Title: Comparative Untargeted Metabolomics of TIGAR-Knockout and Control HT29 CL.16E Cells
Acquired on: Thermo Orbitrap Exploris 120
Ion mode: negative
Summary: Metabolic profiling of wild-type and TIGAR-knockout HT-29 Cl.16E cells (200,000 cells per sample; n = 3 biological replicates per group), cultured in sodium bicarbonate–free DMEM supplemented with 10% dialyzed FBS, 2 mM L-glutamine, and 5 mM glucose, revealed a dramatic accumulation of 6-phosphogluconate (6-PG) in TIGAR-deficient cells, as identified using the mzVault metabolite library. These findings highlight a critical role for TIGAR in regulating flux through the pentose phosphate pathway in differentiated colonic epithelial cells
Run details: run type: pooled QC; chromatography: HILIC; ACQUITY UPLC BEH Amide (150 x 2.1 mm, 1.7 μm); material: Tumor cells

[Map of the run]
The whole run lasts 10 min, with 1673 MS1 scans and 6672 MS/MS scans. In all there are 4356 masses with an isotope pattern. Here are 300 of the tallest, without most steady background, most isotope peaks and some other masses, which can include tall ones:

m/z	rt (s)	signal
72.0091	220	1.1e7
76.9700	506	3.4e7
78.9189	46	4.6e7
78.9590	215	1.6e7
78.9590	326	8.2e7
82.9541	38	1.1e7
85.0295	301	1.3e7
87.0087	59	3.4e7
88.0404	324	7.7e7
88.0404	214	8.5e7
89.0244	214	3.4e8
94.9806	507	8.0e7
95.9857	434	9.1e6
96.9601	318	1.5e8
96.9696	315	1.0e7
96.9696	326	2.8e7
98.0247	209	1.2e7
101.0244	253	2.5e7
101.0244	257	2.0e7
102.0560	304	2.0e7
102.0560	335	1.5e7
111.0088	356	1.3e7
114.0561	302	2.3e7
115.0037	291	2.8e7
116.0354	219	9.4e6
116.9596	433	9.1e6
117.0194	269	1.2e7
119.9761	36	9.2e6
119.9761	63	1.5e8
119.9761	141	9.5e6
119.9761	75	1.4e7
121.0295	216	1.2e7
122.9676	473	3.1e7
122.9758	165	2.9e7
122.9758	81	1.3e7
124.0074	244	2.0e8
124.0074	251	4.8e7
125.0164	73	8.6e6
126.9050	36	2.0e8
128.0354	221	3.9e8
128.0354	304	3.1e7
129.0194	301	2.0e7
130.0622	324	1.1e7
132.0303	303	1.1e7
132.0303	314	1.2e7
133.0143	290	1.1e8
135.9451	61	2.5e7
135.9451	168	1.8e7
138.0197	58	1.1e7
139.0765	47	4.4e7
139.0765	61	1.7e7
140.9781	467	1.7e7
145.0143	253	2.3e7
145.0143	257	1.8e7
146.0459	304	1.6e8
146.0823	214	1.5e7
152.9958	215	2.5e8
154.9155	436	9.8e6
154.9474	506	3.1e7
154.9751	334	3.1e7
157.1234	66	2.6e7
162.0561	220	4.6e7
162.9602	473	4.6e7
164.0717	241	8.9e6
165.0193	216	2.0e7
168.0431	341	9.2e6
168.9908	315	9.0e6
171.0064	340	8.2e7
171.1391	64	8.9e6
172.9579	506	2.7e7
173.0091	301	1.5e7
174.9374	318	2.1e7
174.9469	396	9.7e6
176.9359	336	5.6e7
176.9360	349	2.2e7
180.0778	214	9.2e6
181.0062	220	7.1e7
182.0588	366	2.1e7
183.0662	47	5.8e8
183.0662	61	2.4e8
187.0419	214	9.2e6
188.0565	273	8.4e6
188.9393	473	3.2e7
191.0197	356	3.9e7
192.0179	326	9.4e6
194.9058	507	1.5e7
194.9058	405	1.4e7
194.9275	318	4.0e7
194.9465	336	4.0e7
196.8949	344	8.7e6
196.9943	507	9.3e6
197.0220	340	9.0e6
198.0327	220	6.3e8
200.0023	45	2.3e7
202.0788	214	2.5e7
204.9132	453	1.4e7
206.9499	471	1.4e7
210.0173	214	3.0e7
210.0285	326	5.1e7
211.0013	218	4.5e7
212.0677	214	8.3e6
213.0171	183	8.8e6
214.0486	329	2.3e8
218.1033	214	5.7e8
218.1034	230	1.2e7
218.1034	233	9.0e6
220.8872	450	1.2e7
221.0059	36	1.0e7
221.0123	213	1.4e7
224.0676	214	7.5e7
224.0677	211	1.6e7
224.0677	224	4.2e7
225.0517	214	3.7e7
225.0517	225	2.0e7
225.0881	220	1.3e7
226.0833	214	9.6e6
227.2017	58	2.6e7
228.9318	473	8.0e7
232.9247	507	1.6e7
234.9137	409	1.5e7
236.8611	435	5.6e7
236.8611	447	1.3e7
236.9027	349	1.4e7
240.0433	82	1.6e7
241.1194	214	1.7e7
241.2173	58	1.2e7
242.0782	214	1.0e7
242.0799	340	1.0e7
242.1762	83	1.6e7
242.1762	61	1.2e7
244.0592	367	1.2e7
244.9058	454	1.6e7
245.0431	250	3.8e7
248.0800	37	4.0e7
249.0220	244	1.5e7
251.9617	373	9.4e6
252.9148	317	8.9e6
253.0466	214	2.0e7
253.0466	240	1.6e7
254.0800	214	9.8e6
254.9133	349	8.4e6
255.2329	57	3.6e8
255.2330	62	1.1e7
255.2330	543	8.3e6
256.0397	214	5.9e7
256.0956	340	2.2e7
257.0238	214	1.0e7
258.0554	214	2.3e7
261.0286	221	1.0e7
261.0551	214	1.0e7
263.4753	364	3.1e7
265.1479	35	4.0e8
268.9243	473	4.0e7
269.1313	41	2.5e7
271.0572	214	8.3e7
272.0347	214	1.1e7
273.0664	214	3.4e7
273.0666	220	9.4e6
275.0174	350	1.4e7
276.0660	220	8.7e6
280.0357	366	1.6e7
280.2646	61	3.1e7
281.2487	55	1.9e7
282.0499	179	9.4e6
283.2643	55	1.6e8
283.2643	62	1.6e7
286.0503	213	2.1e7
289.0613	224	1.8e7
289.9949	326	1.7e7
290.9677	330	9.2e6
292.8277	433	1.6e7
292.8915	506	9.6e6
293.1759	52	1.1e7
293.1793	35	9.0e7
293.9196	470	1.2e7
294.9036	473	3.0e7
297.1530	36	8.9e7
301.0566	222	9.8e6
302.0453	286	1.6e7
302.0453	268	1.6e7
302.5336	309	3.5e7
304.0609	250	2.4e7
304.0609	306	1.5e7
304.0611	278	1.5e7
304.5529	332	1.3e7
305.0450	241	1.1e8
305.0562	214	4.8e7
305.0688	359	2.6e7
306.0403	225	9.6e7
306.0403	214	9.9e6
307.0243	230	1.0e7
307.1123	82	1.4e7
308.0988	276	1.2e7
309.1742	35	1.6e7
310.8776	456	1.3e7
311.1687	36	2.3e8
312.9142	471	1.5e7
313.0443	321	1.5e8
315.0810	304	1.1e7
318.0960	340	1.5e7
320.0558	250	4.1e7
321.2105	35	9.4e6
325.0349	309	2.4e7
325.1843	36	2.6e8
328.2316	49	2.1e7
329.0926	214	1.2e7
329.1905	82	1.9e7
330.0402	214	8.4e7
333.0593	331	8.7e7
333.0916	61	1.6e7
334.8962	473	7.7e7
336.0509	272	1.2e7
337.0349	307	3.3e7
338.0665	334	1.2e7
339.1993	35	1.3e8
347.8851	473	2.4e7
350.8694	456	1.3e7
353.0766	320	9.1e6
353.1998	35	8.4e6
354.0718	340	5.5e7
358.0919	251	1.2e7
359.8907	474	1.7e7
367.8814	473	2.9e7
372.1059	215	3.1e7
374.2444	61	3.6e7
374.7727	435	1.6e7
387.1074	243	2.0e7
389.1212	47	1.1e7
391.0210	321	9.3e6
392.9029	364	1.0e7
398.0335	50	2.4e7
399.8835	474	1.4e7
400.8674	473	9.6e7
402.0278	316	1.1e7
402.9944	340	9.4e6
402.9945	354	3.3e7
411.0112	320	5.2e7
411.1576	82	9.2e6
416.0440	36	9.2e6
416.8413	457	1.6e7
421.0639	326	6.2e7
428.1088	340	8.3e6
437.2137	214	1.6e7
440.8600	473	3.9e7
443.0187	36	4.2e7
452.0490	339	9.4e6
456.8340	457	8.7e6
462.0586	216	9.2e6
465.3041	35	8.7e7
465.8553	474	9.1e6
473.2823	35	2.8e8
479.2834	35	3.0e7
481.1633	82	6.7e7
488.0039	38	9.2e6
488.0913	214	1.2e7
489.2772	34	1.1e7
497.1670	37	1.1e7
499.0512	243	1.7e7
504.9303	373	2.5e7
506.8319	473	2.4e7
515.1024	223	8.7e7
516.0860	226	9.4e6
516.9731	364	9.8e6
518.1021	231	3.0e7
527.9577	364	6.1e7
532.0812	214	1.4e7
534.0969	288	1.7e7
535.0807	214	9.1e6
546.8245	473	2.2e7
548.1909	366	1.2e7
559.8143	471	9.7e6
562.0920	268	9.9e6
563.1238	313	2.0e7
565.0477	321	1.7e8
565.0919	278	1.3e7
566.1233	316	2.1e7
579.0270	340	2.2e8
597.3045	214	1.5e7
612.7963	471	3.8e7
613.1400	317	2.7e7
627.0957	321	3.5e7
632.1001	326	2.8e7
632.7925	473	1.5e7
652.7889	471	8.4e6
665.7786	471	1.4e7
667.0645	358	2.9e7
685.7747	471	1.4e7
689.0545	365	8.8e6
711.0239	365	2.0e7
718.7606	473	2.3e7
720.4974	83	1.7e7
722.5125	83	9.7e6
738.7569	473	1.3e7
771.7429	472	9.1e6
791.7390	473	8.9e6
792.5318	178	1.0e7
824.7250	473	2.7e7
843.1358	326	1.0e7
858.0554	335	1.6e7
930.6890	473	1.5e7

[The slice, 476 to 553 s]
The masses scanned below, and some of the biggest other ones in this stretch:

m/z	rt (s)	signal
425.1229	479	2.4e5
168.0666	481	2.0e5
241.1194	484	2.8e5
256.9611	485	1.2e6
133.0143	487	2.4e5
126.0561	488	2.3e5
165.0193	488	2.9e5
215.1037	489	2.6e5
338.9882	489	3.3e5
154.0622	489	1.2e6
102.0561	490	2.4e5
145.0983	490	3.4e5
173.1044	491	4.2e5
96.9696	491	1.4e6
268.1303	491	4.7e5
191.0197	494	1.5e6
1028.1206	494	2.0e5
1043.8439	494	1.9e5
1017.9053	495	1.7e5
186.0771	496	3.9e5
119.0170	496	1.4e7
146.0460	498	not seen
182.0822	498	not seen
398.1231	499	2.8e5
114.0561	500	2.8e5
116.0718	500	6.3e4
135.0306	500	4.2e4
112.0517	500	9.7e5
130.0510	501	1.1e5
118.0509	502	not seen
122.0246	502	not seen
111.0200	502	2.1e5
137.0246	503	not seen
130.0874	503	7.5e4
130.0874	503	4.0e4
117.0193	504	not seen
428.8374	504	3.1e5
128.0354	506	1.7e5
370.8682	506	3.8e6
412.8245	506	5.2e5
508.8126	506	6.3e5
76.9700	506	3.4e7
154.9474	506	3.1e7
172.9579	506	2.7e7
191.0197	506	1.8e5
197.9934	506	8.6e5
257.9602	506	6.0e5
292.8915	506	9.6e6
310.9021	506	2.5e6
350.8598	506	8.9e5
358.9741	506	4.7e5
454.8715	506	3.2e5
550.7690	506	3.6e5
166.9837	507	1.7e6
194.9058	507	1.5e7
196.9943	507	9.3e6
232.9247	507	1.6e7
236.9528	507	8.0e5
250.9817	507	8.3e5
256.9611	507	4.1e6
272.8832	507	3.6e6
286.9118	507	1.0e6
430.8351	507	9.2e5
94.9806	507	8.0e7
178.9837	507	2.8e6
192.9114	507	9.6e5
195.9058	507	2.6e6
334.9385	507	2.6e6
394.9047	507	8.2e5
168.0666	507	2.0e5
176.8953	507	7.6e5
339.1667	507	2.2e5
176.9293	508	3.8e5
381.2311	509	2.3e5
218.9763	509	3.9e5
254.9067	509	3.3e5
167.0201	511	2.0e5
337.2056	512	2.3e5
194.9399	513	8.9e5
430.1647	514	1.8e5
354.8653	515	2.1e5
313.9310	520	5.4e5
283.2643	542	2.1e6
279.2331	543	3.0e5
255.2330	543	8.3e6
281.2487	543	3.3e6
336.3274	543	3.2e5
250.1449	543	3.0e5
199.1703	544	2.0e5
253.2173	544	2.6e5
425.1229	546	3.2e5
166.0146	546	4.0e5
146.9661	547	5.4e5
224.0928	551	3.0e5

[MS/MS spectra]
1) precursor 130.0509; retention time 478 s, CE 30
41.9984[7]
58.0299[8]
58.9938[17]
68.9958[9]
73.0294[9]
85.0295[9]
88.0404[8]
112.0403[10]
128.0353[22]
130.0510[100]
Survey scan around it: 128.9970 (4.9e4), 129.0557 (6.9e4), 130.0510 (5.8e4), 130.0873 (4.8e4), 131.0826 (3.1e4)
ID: Neutral losses: H2O to 112.0403, C2H2O to 88.0404, CH3NO to 85.0295. Composition C5H8NO3-; not identified further. Confidence 1.00.

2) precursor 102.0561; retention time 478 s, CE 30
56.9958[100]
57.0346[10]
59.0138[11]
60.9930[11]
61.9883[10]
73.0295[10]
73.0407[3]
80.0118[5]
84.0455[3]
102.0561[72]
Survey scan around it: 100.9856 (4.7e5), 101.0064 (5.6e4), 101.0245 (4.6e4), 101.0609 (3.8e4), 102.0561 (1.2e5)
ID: Composition C4H8NO2-; not identified further. Much of the strong signal is not assigned to this ion.

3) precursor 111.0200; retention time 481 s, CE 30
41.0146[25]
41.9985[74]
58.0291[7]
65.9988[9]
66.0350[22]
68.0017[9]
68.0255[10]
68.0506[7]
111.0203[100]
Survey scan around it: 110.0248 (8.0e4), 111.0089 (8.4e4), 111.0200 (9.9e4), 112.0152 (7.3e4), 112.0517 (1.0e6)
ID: C4H3N2O2-; most likely C4H4N2O2 as [M-H]-. No structure assigned. Confidence 0.98.
Candidates for C4H4N2O2 [M-H]-, with the chance of each:
Uracil, O=c1cc[nH]c(=O)[nH]1: 23%
5-methylimidazole-2,4-dione, CC1=NC(=O)NC1=O: 8%
something else: 69%

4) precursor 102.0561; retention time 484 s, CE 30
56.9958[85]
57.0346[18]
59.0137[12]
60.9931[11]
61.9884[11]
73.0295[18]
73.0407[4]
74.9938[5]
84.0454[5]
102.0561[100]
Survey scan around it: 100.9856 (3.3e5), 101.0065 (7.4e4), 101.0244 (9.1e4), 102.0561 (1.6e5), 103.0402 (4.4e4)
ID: Neutral losses: CH3NO to 57.0346. Composition C4H8NO2-; not identified further. A better scan would help confirm this.

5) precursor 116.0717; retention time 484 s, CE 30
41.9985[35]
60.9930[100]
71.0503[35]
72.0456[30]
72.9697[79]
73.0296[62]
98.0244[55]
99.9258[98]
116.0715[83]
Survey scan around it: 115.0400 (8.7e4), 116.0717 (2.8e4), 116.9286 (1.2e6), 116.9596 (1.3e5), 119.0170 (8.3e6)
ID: Neutral losses: CH3NO to 71.0503. C5H10NO2-; most likely C5H11NO2 as [M-H]-. No structure assigned. The spectrum may be mixed.

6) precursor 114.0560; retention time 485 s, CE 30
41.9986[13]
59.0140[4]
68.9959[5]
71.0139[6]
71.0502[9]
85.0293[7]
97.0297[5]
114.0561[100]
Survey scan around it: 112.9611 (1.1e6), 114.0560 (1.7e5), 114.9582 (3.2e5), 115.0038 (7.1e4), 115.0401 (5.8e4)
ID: Composition C5H8NO2-; not identified further. Confidence 1.00.

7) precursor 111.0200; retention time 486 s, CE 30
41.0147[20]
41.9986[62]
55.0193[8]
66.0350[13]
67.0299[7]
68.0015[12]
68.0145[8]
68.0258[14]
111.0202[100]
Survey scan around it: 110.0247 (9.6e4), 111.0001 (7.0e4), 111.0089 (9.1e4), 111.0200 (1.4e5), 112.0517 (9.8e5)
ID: C4H3N2O2-; most likely C4H4N2O2 as [M-H]-. No structure assigned. Confidence 0.99.
Candidates for C4H4N2O2 [M-H]-, with the chance of each:
Uracil, O=c1cc[nH]c(=O)[nH]1: 23%
5-methylimidazole-2,4-dione, CC1=NC(=O)NC1=O: 8%
something else: 69%

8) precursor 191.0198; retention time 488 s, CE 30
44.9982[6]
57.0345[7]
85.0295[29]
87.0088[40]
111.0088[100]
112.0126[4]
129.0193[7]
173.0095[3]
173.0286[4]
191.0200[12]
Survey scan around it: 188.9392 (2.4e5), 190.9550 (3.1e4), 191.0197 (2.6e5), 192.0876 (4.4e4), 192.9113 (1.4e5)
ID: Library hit: Citric acid; C6H8O7; [M-H]-; O=C(O)CC(O)(CC(=O)O)C(=O)O.

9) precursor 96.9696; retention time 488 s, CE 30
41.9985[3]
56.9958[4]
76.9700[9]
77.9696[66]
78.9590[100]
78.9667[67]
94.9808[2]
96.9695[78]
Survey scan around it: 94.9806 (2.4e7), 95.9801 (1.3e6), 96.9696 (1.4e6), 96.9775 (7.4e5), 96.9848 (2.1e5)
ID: Likely inorganic or metal-containing ion. Confidence 0.80.

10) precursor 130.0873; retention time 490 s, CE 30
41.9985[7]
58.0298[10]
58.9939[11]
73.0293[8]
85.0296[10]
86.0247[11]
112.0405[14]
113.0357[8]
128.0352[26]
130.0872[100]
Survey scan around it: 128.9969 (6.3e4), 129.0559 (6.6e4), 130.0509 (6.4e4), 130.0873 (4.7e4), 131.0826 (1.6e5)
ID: Neutral losses: C2H7N to 85.0296. Small ions: 86.0247 C3H4NO2-, 85.0296 C4H5O2-, 73.0293 C3H5O2-, 58.0298 C2H4NO-. The spectrum may be mixed.

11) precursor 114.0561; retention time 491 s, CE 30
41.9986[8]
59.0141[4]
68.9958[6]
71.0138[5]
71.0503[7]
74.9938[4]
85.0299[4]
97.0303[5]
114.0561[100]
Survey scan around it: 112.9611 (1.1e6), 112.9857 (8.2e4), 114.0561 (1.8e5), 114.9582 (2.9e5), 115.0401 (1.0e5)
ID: Composition C5H8NO2-; not identified further. Confidence 1.00.

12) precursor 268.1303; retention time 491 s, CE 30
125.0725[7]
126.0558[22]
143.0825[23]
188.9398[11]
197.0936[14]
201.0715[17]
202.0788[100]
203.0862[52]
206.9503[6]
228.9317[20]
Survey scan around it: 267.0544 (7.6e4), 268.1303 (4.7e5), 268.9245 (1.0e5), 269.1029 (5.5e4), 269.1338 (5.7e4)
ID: Small ions: 143.0825 C6H11N2O2-, 126.0558 C6H8NO2-, 125.0725 C6H9N2O-.

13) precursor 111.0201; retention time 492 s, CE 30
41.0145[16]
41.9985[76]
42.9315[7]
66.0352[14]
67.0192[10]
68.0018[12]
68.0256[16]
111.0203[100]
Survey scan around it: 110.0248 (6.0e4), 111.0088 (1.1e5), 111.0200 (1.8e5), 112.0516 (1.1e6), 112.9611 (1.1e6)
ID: C4H3N2O2-; most likely C4H4N2O2 as [M-H]-. No structure assigned. Confidence 0.98.
Candidates for C4H4N2O2 [M-H]-, with the chance of each:
Uracil, O=c1cc[nH]c(=O)[nH]1: 23%
5-methylimidazole-2,4-dione, CC1=NC(=O)NC1=O: 8%
something else: 69%

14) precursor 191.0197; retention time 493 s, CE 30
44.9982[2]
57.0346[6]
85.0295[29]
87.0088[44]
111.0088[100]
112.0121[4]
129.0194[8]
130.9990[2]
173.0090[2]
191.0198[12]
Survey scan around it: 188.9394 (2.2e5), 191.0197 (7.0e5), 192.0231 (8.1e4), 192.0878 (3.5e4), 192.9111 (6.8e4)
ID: Citric acid, C6H8O7, [M-H]-, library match (level 2). SMILES O=C(O)CC(O)(CC(=O)O)C(=O)O

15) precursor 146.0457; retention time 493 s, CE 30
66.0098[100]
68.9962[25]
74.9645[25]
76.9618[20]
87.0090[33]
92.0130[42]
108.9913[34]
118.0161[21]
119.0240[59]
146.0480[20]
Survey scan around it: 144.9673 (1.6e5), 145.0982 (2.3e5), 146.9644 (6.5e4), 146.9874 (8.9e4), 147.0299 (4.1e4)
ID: Neutral losses: 3 H2O to 92.0130. Composition C5H8NO4-; not identified further.

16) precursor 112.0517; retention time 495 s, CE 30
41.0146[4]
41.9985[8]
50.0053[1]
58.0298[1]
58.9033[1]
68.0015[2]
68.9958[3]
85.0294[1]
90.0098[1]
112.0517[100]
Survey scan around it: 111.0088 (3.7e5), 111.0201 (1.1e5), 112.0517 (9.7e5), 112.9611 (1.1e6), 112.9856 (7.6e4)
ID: C4H6N3O-; most likely C4H7N3O as [M-H]-. No structure assigned. Confidence 0.98.
Candidates for C4H7N3O [M-H]-, with the chance of each:
Creatinine, CN1CC(=O)NC1=N: 11%
something else: 89%

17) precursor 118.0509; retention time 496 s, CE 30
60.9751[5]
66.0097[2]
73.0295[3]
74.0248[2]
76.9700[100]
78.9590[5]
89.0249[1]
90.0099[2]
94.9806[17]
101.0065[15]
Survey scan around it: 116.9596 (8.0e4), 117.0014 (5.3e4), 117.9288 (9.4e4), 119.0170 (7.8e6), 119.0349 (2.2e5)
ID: Tentative composition C4H8NO3-. Much of the strong signal is not assigned to this ion.

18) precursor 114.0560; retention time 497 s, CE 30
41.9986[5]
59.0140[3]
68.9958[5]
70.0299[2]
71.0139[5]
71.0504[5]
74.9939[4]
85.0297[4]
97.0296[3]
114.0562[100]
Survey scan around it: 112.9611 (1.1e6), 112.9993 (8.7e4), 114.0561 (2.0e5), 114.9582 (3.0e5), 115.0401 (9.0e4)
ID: Neutral losses: NH3 to 97.0296, HNCO to 71.0504. Composition C5H8NO2-; not identified further. Confidence 1.00.

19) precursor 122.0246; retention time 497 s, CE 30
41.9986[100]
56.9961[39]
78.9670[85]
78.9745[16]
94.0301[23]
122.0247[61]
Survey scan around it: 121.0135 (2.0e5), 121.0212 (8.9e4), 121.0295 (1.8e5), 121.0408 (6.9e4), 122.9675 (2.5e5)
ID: Neutral losses: CO to 94.0301. Composition C6H4NO2-; not identified further.

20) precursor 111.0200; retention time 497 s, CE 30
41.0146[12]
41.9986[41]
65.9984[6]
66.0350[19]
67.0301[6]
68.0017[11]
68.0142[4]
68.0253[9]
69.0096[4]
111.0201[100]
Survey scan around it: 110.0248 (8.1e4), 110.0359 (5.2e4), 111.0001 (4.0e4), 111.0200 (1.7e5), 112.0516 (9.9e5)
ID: C4H3N2O2-; most likely C4H4N2O2 as [M-H]-. No structure assigned. Confidence 0.99.
Candidates for C4H4N2O2 [M-H]-, with the chance of each:
Uracil, O=c1cc[nH]c(=O)[nH]1: 23%
5-methylimidazole-2,4-dione, CC1=NC(=O)NC1=O: 8%
something else: 69%

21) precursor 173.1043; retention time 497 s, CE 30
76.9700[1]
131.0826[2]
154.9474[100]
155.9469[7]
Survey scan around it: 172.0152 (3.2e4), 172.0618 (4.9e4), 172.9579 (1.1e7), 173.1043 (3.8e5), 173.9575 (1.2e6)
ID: C6H13N4O2-; most likely C6H14N4O2 as [M-H]-. No structure assigned. Much of the strong signal is not assigned to this ion. The spectrum may be mixed.

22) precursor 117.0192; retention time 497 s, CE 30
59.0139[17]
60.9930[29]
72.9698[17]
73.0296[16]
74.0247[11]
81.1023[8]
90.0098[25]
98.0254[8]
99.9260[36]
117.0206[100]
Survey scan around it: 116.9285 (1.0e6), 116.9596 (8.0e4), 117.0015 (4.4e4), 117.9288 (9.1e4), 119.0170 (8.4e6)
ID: Neutral losses: CO2 to 73.0296. Composition C4H5O4-; not identified further. A better scan would help confirm this.

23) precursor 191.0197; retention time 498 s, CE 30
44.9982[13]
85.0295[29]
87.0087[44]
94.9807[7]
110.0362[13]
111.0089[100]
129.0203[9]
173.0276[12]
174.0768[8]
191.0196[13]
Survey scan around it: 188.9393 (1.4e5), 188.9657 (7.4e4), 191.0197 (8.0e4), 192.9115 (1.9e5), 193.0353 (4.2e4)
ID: C6H7O7-; most likely C6H8O7 as [M-H]-. No structure assigned. Confidence 0.99.
Candidates for C6H8O7 [M-H]-, with the chance of each:
Citric acid, O=C(O)CC(O)(CC(=O)O)C(=O)O: 10%
something else: 90%

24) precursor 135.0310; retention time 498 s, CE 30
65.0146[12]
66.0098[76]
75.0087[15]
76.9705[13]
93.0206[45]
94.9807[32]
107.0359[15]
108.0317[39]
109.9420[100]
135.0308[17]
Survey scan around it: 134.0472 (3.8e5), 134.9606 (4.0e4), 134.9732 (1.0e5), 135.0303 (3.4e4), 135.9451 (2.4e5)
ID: Neutral losses: C2H2O to 93.0206. Tentative composition C5H3N4O-. The spectrum may be mixed.

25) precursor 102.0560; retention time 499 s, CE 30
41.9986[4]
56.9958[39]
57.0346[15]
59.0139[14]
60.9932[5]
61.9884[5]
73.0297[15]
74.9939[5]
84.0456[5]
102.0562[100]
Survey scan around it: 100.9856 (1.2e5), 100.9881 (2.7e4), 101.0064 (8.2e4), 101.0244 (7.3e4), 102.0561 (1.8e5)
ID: Neutral losses: H2O to 84.0456, CH3NO to 57.0346. Composition C4H8NO2-; not identified further. A better scan would help confirm this.

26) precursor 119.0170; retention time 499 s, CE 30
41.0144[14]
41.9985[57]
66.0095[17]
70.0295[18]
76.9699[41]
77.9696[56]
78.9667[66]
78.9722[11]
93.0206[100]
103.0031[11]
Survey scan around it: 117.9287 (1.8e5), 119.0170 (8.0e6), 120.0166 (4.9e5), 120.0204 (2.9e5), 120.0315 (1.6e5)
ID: Neutral losses: C3H6 to 76.9699.

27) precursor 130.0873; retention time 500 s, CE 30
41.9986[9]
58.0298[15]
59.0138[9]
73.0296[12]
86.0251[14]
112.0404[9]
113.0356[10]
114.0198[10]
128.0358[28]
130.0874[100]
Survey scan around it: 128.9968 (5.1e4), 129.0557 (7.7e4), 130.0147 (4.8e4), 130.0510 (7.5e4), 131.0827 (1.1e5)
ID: Composition C6H12NO2-; not identified further. Confidence 0.99.

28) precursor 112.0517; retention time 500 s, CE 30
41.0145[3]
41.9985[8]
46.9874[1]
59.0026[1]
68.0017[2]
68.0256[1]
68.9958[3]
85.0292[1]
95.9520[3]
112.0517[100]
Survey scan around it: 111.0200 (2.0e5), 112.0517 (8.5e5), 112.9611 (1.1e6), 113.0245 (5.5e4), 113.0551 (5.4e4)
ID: C4H6N3O-; most likely C4H7N3O as [M-H]-. No structure assigned. Confidence 0.98.
Candidates for C4H7N3O [M-H]-, with the chance of each:
Creatinine, CN1CC(=O)NC1=N: 11%
something else: 89%

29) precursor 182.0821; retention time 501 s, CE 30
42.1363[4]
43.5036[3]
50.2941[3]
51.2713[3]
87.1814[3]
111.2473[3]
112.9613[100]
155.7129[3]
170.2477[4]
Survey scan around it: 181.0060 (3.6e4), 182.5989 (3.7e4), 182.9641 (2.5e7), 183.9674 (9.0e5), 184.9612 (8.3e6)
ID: Composition C9H12NO3-; not identified further. Another ion of the same compound would help confirm this. Much of the strong signal is not assigned to this ion.

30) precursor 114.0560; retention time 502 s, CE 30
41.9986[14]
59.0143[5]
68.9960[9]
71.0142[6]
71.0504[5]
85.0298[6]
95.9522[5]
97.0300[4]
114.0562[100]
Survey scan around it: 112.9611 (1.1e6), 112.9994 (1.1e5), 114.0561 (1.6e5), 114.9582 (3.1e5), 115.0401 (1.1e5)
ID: Composition C5H8NO2-; not identified further. Confidence 1.00.

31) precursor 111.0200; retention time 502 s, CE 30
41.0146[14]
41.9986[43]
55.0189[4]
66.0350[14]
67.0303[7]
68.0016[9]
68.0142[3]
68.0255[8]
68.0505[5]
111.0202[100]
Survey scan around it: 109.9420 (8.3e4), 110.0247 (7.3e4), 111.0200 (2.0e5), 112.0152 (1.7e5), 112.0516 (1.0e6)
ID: C4H3N2O2-; most likely C4H4N2O2 as [M-H]-. No structure assigned. Confidence 0.99.
Candidates for C4H4N2O2 [M-H]-, with the chance of each:
Uracil, O=c1cc[nH]c(=O)[nH]1: 23%
5-methylimidazole-2,4-dione, CC1=NC(=O)NC1=O: 8%
something else: 69%

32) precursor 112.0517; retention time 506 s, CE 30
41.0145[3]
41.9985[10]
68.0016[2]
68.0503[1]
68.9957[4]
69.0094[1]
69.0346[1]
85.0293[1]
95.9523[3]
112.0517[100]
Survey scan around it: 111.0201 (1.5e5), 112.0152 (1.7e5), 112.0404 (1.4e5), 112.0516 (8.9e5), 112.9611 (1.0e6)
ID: C4H6N3O-; most likely C4H7N3O as [M-H]-. No structure assigned. Confidence 0.98.
Candidates for C4H7N3O [M-H]-, with the chance of each:
Creatinine, CN1CC(=O)NC1=N: 11%
something else: 89%

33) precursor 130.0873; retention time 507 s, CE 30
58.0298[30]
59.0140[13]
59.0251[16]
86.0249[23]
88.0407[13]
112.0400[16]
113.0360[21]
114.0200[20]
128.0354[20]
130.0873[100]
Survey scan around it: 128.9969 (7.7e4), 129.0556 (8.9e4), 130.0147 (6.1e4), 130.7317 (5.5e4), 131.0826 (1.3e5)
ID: Composition C6H12NO2-; not identified further. Confidence 0.99.

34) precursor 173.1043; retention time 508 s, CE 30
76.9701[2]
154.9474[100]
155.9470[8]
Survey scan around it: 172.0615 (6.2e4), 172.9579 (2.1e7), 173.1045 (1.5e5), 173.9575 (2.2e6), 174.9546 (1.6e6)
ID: C6H13N4O2-; most likely C6H14N4O2 as [M-H]-. No structure assigned. Much of the strong signal is not assigned to this ion. The spectrum may be mixed.

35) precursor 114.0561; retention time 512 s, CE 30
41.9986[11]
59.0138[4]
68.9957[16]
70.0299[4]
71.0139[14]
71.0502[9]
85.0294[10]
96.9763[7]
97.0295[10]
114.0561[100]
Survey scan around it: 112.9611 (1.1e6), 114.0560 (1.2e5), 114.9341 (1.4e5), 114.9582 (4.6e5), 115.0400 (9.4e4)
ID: Neutral losses: NH3 to 97.0295, HNCO to 71.0502. Composition C5H8NO2-; not identified further. Confidence 1.00.

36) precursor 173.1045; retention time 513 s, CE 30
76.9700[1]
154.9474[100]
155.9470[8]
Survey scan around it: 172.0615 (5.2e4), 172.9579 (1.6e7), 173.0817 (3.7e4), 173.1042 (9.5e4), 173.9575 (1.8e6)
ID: C6H13N4O2-; most likely C6H14N4O2 as [M-H]-. No structure assigned. Much of the strong signal is not assigned to this ion. The spectrum may be mixed.

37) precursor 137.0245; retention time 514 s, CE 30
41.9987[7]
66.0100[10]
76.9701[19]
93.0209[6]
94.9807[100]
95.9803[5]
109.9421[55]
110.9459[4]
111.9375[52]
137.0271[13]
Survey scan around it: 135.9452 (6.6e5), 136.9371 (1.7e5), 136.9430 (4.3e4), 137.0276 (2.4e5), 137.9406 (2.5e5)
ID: C7H5O3-; most likely C7H6O3 as [M-H]-. No structure assigned. Much of the strong signal is not assigned to this ion.

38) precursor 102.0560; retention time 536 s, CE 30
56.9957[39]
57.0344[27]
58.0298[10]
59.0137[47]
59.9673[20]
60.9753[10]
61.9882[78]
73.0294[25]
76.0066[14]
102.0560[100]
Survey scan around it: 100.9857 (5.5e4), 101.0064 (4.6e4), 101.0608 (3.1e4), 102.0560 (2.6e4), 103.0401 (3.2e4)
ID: Neutral losses: CH3NO to 57.0344. Composition C4H8NO2-; not identified further.

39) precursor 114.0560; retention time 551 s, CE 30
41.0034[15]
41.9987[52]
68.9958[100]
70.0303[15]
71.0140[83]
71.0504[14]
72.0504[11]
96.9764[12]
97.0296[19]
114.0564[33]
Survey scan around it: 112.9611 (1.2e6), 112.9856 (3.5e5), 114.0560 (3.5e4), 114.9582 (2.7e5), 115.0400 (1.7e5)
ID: Composition C5H8NO2-; not identified further. Confidence 0.97. The spectrum may be mixed.

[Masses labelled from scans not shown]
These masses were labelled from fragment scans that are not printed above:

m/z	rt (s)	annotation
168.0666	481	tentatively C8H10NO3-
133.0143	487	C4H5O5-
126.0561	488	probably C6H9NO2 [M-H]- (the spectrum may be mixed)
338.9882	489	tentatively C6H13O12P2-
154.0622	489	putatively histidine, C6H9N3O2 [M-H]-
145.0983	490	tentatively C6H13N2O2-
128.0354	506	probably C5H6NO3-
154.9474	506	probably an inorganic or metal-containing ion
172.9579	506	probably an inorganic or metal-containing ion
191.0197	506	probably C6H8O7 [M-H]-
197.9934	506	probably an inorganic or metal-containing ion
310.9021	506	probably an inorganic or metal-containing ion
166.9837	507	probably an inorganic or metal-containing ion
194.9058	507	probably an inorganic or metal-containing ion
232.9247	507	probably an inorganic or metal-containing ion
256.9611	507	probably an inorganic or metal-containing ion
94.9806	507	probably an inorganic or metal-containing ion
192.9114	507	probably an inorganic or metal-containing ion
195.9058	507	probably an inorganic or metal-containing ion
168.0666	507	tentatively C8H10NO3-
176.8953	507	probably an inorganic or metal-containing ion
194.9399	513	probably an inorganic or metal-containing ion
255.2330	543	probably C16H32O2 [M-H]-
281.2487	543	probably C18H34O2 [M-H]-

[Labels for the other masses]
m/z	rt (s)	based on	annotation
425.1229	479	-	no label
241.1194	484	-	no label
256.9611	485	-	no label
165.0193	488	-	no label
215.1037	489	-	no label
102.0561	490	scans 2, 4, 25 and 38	probably C4H8NO2- (the spectrum may be mixed)
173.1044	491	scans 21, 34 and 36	probably C6H14N4O2 [M-H]- (the spectrum may be mixed)
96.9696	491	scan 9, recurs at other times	probably an inorganic or metal-containing ion (perhaps background, or a peak's tail)
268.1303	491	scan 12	no label
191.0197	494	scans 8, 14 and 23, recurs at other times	putatively Citric acid, C6H8O7 [M-H]- (perhaps background, or a peak's tail)
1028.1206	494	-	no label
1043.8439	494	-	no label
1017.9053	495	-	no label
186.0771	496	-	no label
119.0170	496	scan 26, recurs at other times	no label (perhaps background, or a peak's tail)
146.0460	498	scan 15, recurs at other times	probably C5H8NO4- (not in the survey scan, so doubtful) (perhaps background, or a peak's tail)
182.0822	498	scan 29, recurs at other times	probably C9H12NO3- (the spectrum may be mixed) (not in the survey scan, so doubtful) (perhaps background, or a peak's tail)
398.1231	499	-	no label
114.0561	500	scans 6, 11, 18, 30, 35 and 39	C5H8NO2-
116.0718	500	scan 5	probably C5H11NO2 [M-H]- (the spectrum may be mixed)
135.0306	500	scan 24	tentatively C5H3N4O- (the spectrum may be mixed)
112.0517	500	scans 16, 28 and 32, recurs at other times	probably C4H7N3O [M-H]- (perhaps background, or a peak's tail)
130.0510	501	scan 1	C5H8NO3-
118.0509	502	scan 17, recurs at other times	tentatively C4H8NO3- (the spectrum may be mixed) (not in the survey scan, so doubtful) (perhaps background, or a peak's tail)
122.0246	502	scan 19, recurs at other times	probably C6H4NO2- (not in the survey scan, so doubtful) (perhaps background, or a peak's tail)
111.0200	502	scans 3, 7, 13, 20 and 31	probably C4H4N2O2 [M-H]-
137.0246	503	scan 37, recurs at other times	probably C7H6O3 [M-H]- (the spectrum may be mixed) (not in the survey scan, so doubtful) (perhaps background, or a peak's tail)
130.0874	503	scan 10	no label
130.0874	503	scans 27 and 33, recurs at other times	C6H12NO2- (perhaps background, or a peak's tail)
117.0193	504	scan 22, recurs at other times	probably C4H5O4- (not in the survey scan, so doubtful) (perhaps background, or a peak's tail)
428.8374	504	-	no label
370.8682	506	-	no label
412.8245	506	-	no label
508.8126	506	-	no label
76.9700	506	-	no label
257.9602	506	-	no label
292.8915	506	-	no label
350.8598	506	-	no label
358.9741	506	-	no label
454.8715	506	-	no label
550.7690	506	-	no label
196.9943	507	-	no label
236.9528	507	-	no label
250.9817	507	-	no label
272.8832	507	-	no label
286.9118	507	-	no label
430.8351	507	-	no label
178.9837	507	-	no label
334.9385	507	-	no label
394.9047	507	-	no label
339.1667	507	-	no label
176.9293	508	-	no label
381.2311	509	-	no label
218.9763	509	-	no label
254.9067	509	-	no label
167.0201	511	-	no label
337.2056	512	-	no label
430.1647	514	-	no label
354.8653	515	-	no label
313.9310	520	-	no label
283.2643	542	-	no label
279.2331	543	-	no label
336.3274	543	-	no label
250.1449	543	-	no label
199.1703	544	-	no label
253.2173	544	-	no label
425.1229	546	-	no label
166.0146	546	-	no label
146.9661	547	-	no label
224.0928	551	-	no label